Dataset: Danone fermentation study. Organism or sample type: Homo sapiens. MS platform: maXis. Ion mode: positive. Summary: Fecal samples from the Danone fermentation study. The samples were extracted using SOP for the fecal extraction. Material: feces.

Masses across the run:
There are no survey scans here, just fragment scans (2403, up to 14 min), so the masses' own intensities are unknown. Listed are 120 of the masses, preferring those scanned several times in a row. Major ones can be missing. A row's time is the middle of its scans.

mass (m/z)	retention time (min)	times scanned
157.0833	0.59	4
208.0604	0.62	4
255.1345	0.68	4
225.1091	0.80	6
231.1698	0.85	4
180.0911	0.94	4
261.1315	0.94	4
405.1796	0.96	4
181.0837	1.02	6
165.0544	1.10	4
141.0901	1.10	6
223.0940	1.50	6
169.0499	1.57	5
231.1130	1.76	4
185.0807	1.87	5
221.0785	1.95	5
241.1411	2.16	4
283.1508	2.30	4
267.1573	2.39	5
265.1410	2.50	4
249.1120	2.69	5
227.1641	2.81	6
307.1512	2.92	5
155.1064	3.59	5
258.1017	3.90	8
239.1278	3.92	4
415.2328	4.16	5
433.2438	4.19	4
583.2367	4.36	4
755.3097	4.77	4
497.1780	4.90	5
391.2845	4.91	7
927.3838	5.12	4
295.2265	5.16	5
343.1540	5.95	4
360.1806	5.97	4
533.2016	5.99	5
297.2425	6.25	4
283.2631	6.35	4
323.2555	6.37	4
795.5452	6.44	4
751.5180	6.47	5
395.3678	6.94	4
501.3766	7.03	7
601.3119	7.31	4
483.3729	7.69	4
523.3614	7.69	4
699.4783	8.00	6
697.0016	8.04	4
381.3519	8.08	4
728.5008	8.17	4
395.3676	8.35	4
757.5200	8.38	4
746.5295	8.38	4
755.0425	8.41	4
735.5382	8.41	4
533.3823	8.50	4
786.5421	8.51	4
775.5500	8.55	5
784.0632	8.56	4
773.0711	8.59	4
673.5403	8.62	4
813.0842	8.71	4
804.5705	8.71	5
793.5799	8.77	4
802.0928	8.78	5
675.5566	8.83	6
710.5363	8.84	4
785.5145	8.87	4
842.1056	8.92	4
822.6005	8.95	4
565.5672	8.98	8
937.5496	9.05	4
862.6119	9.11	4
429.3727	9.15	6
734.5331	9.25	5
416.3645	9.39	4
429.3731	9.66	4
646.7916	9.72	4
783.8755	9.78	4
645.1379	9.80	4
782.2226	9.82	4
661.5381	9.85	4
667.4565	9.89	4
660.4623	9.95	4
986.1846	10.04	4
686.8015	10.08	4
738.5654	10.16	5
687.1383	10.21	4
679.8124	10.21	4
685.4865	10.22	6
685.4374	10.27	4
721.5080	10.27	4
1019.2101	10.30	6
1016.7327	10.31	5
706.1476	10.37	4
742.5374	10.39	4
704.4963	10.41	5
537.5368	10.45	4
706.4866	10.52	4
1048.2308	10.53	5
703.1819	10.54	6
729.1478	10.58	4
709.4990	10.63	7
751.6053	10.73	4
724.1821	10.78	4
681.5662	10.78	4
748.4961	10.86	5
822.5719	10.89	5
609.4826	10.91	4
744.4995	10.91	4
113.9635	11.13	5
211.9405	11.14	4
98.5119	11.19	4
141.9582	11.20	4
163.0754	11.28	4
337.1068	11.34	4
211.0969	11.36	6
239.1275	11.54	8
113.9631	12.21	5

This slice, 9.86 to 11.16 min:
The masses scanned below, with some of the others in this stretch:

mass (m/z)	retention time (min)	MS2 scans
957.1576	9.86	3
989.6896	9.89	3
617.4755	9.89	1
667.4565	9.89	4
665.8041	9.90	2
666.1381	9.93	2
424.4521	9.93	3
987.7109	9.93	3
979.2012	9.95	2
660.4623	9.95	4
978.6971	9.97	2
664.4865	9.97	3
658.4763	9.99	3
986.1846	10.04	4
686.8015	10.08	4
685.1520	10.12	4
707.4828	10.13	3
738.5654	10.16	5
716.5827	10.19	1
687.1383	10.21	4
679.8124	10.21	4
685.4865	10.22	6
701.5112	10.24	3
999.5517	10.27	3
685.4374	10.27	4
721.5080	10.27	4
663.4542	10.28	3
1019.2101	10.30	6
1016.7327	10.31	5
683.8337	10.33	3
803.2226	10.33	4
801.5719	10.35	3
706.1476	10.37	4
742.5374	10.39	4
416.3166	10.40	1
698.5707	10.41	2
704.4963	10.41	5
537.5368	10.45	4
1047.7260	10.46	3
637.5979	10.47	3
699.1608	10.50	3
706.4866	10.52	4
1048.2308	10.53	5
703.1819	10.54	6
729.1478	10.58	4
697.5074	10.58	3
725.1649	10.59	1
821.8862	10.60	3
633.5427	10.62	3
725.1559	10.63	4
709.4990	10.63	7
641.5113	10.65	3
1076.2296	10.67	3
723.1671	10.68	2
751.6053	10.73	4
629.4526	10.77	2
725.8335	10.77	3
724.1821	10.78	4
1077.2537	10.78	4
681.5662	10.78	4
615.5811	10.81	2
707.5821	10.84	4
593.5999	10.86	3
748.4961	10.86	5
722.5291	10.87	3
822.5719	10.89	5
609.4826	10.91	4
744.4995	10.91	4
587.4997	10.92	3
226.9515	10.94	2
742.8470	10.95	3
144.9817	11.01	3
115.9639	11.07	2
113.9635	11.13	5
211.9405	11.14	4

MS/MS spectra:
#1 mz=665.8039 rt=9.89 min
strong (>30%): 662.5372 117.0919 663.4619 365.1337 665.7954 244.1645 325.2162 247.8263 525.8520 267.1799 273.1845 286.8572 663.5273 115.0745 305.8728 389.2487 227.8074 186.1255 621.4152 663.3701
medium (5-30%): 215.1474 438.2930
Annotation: Reads as inorganic or metal-containing ion. This scan alone may not settle the call. Confidence 0.66.

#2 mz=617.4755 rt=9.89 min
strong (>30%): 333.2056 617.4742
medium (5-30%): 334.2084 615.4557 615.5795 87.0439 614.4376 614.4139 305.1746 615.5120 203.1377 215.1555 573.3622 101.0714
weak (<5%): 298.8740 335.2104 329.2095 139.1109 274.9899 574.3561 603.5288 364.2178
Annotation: Tentative composition C38H65O6+. This scan alone may not settle the call. Confidence 0.63.
Chance of each structure for C38H64O6 [M+H]+:
C=C1CC2OC2C2(CCC(C(=CC=CC(C)(C)O)COC(=O)CCCCCCCCCCCCCCCCC)C1CO)CO2, p=0.11
not listed, p=0.89

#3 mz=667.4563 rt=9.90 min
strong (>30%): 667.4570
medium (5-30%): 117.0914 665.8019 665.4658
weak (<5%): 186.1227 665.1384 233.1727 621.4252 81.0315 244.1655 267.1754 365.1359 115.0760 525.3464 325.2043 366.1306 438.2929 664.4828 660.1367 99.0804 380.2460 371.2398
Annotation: Small ions: 117.0914 C6H13O2+, 115.0760 C6H11O2+, 99.0804 C6H11O+. No formula scored well. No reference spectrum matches.

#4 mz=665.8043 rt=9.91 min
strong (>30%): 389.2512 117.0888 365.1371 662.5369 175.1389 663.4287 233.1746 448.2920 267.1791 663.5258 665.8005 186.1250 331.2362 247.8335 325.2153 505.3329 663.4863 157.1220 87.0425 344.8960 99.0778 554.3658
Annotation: Reads as inorganic or metal-containing ion. This scan alone may not settle the call. Confidence 0.50.

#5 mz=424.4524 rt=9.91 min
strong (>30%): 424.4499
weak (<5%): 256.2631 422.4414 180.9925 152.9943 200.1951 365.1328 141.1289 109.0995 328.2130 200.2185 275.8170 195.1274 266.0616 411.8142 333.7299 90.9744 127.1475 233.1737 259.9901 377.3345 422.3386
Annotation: Tentative composition C28H58NO+. This scan alone may not settle the call.

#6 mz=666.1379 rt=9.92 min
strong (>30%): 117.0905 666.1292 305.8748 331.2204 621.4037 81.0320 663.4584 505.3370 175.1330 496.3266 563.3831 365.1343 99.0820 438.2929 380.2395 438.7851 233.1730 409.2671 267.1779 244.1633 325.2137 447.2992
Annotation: Reads as inorganic or metal-containing ion. This scan alone may not settle the call. Confidence 0.72.

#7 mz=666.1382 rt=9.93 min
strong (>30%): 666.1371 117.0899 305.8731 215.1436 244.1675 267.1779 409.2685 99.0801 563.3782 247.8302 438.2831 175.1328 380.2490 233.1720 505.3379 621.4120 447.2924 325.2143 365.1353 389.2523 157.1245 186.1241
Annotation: Reads as inorganic or metal-containing ion. This scan alone may not settle the call. Confidence 0.73.

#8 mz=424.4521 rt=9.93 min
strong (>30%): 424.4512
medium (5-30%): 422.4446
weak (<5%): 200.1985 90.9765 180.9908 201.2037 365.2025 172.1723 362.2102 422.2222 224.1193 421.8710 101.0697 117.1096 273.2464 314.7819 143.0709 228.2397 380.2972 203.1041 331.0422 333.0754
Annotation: Tentative composition C28H58NO+. This scan alone may not settle the call.

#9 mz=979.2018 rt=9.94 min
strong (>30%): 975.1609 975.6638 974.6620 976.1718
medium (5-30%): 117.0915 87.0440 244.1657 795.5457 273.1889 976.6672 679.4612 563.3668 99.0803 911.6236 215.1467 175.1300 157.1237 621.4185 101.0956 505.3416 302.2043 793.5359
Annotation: Small ions: 117.0915 C6H13O2+, 99.0803 C6H11O+, 87.0440 C4H7O2+. No formula scored well. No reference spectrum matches.

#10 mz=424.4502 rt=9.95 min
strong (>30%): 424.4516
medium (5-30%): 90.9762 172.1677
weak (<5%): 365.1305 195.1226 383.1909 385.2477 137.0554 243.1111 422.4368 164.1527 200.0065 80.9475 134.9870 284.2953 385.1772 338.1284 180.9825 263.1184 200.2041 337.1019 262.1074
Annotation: Tentative composition C28H58NO+. This scan alone may not settle the call.

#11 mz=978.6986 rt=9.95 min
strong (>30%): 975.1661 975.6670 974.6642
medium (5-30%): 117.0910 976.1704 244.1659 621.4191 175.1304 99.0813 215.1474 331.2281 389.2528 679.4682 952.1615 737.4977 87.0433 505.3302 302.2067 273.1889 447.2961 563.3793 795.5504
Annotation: Small ions: 117.0910 C6H13O2+. No formula scored well. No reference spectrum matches.

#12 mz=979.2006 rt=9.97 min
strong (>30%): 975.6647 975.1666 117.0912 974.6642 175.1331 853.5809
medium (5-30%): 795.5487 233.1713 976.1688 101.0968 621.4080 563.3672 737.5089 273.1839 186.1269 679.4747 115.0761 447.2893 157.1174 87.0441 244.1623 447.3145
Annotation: Small ions: 117.0912 C6H13O2+, 87.0441 C4H7O2+. No formula scored well. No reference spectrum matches.

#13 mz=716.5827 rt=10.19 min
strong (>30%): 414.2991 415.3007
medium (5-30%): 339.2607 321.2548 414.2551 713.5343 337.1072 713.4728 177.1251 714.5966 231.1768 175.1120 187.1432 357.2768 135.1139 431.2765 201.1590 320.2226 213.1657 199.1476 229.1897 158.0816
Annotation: Fragments: 414.2991 C26H40NO3+, 175.1120 C12H15O+. The ion is C44H78NO6+.

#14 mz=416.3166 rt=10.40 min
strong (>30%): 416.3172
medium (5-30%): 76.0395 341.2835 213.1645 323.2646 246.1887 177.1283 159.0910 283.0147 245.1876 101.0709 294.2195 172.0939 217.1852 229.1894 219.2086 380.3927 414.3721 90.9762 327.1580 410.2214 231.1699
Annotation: Precursor loses C2H5NO2 to 341.2835. Assigned product ions: 341.2835 C24H37O+, 213.1645 C16H21+, 76.0395 C2H6NO2+. Tentative composition C26H42NO3+.

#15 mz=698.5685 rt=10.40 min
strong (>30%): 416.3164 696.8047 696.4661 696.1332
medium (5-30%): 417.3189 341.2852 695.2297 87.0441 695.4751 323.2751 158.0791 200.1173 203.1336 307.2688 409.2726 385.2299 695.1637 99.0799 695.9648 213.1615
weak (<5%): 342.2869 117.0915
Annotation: Tentative composition C44H76NO5+. This scan alone may not settle the call.

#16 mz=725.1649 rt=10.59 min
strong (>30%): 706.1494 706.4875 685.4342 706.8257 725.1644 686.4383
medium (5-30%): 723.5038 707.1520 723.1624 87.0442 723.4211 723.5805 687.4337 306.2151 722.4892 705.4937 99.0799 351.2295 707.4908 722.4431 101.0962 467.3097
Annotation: Small ions: 101.0962 C6H13O+, 87.0442 C4H7O2+. No formula scored well. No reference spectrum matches.

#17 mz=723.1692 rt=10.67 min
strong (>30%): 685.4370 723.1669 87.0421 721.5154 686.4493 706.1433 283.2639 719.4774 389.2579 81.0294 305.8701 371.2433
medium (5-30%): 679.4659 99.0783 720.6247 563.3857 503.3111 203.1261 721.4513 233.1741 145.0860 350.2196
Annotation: Precursor loses NH3 to 706.1433. Small ions: 145.0860 C7H13O3+. No formula scored well. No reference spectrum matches.

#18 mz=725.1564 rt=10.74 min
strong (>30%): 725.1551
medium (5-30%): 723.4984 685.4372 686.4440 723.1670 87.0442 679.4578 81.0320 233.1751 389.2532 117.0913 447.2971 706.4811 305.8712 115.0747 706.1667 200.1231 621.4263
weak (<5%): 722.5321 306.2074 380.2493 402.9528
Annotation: Small ions: 117.0913 C6H13O2+, 87.0442 C4H7O2+. No formula scored well. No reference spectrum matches.

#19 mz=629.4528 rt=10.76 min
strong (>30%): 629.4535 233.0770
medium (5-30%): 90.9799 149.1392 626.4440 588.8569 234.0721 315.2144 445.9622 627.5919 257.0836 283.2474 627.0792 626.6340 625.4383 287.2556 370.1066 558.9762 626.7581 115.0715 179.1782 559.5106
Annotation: Tentative composition C37H61N2O6+. This scan alone may not settle the call.

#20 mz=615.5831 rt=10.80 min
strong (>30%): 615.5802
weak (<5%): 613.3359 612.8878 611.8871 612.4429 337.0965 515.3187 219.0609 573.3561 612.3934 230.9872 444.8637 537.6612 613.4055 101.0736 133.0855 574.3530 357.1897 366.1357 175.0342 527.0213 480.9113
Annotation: Tentative composition C38H76N2NaO2+. This ion alone may not settle the call.

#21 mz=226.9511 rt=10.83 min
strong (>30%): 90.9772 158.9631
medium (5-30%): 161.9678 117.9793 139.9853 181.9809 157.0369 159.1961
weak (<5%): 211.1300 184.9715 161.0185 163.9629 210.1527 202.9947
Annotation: Reads as salt cluster ion. Confidence 0.80.

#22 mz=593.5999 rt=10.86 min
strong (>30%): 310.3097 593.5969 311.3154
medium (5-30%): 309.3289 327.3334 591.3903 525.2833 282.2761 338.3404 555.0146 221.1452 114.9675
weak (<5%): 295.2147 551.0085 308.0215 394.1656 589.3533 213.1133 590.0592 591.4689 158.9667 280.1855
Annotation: [M+H]+ of C38H76N2O2; a weak lead is CCCCCCCCCCCCCCCCCC(=O)NCCNC(=O)CCCCCCCCCCCCCCCCC or something close to it. This scan alone may not settle the call. Confidence 0.62.

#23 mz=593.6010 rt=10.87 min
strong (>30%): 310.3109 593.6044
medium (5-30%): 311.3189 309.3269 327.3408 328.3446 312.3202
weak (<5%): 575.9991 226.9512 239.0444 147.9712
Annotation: [M+H]+ of C38H76N2O2; a weak lead is CCCCCCCCCCCCCCCCCC(=O)NCCNC(=O)CCCCCCCCCCCCCCCCC or something close to it. This scan alone may not settle the call. Confidence 0.61.

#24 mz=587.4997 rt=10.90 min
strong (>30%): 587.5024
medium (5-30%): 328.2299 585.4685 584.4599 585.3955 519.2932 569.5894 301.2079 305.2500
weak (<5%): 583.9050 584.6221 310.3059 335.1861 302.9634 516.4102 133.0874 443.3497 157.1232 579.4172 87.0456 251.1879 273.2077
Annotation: The ion is C36H68NaO4+. This ion alone may not settle the call.

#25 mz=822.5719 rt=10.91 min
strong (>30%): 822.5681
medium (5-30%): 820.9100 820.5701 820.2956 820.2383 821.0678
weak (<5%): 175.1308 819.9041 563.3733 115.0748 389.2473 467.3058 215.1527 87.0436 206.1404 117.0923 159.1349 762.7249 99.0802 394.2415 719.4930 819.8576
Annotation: Small ions: 99.0802 C6H11O+, 87.0436 C4H7O2+. No formula scored well. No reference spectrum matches.

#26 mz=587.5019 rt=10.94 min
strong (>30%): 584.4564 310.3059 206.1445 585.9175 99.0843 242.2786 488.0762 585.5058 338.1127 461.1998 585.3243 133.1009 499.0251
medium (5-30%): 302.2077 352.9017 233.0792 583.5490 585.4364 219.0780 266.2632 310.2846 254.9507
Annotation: The ion is C36H68NaO4+. This ion alone may not settle the call.

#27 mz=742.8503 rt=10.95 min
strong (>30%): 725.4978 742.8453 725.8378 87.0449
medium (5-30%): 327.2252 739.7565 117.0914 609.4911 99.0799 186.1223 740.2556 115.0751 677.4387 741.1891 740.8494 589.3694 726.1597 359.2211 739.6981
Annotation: Small ions: 117.0914 C6H13O2+, 115.0751 C6H11O2+. No formula scored well. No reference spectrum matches.

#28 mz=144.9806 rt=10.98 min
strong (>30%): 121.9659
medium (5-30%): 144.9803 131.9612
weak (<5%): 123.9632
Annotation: Reads as inorganic or metal-containing ion. Confidence 0.80.

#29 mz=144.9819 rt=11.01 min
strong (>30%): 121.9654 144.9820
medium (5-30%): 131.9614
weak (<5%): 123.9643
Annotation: Reads as inorganic or metal-containing ion. Confidence 0.80.

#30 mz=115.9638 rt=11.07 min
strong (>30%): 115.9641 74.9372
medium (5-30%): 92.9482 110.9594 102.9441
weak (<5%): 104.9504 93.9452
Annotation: Reads as inorganic or metal-containing ion. Confidence 0.80.

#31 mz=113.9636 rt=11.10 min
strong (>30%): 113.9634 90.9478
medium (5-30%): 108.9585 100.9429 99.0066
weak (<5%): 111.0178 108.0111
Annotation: Reads as inorganic or metal-containing ion. Confidence 0.80.

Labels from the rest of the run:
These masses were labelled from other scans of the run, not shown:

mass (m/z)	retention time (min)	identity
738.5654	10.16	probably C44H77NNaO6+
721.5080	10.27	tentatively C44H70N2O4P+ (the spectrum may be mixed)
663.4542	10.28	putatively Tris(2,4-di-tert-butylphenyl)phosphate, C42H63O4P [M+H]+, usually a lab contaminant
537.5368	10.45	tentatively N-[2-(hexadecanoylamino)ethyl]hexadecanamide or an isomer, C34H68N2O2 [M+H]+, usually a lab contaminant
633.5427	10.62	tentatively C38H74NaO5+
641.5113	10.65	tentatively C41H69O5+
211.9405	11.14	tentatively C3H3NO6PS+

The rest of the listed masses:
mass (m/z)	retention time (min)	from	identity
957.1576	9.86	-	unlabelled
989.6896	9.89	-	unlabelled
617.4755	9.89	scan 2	tentatively C38H65O6+
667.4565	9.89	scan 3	unlabelled
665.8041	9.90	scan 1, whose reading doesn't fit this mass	unlabelled
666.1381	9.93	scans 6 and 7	probably an inorganic or metal-containing ion
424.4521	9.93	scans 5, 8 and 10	tentatively C28H58NO+
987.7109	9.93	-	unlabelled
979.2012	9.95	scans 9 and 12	unlabelled
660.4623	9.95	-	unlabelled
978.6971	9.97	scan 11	unlabelled
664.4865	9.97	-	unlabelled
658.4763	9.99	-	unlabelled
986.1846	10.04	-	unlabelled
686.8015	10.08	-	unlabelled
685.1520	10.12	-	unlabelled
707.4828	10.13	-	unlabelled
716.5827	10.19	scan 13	probably C44H78NO6+
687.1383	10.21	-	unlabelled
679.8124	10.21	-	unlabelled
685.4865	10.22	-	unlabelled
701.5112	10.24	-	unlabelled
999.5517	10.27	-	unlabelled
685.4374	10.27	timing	probably [M+Na]+ of the molecule that gives 663.4542 (putatively Tris(2,4-di-tert-butylphenyl)phosphate), usually a lab contaminant
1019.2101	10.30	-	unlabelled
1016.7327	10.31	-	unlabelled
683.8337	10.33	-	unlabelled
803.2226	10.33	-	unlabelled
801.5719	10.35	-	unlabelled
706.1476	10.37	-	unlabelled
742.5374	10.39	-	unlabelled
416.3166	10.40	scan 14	tentatively C26H42NO3+
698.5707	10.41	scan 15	tentatively C44H76NO5+
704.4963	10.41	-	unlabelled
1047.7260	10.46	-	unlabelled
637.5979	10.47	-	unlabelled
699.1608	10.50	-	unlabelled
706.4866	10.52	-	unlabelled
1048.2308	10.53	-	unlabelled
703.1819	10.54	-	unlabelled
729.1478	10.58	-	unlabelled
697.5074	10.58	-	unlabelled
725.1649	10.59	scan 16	unlabelled
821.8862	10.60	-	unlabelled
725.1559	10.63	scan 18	unlabelled
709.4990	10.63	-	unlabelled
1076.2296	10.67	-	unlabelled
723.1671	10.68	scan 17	unlabelled
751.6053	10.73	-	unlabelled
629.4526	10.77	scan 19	tentatively C37H61N2O6+
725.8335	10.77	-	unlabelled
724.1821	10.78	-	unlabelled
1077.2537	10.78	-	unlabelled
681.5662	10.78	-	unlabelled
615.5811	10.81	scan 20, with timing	probably [M+Na]+ of the molecule that gives 593.5999 (C38H76N2O2), usually a lab contaminant
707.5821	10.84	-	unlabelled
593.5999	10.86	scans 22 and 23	tentatively CCCCCCCCCCCCCCCCCC(=O)NCCNC(=O)CCCCCCCCCCCCCCCCC or an isomer, C38H76N2O2 [M+H]+, usually a lab contaminant
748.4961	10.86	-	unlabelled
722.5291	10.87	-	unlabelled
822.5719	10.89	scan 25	unlabelled
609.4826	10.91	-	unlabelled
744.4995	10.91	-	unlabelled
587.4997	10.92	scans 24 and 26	probably C36H68NaO4+
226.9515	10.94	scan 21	probably a salt cluster ion
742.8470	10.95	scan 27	unlabelled
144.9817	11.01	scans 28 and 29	probably an inorganic or metal-containing ion
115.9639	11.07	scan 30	probably an inorganic or metal-containing ion
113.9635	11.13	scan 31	probably an inorganic or metal-containing ion

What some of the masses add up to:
- At 10.28 min, 2 masses probably come from one molecule, putatively Tris(2,4-di-tert-butylphenyl)phosphate (C42H63O4P), usually a lab contaminant: 663.4542 [M+H]+ and 685.4374 [M+Na]+.
- At 10.86 min, 2 masses probably come from one molecule, tentatively CCCCCCCCCCCCCCCCCC(=O)NCCNC(=O)CCCCCCCCCCCCCCCCC or an isomer (C38H76N2O2), usually a lab contaminant: 593.5999 [M+H]+ and 615.5811 [M+Na]+.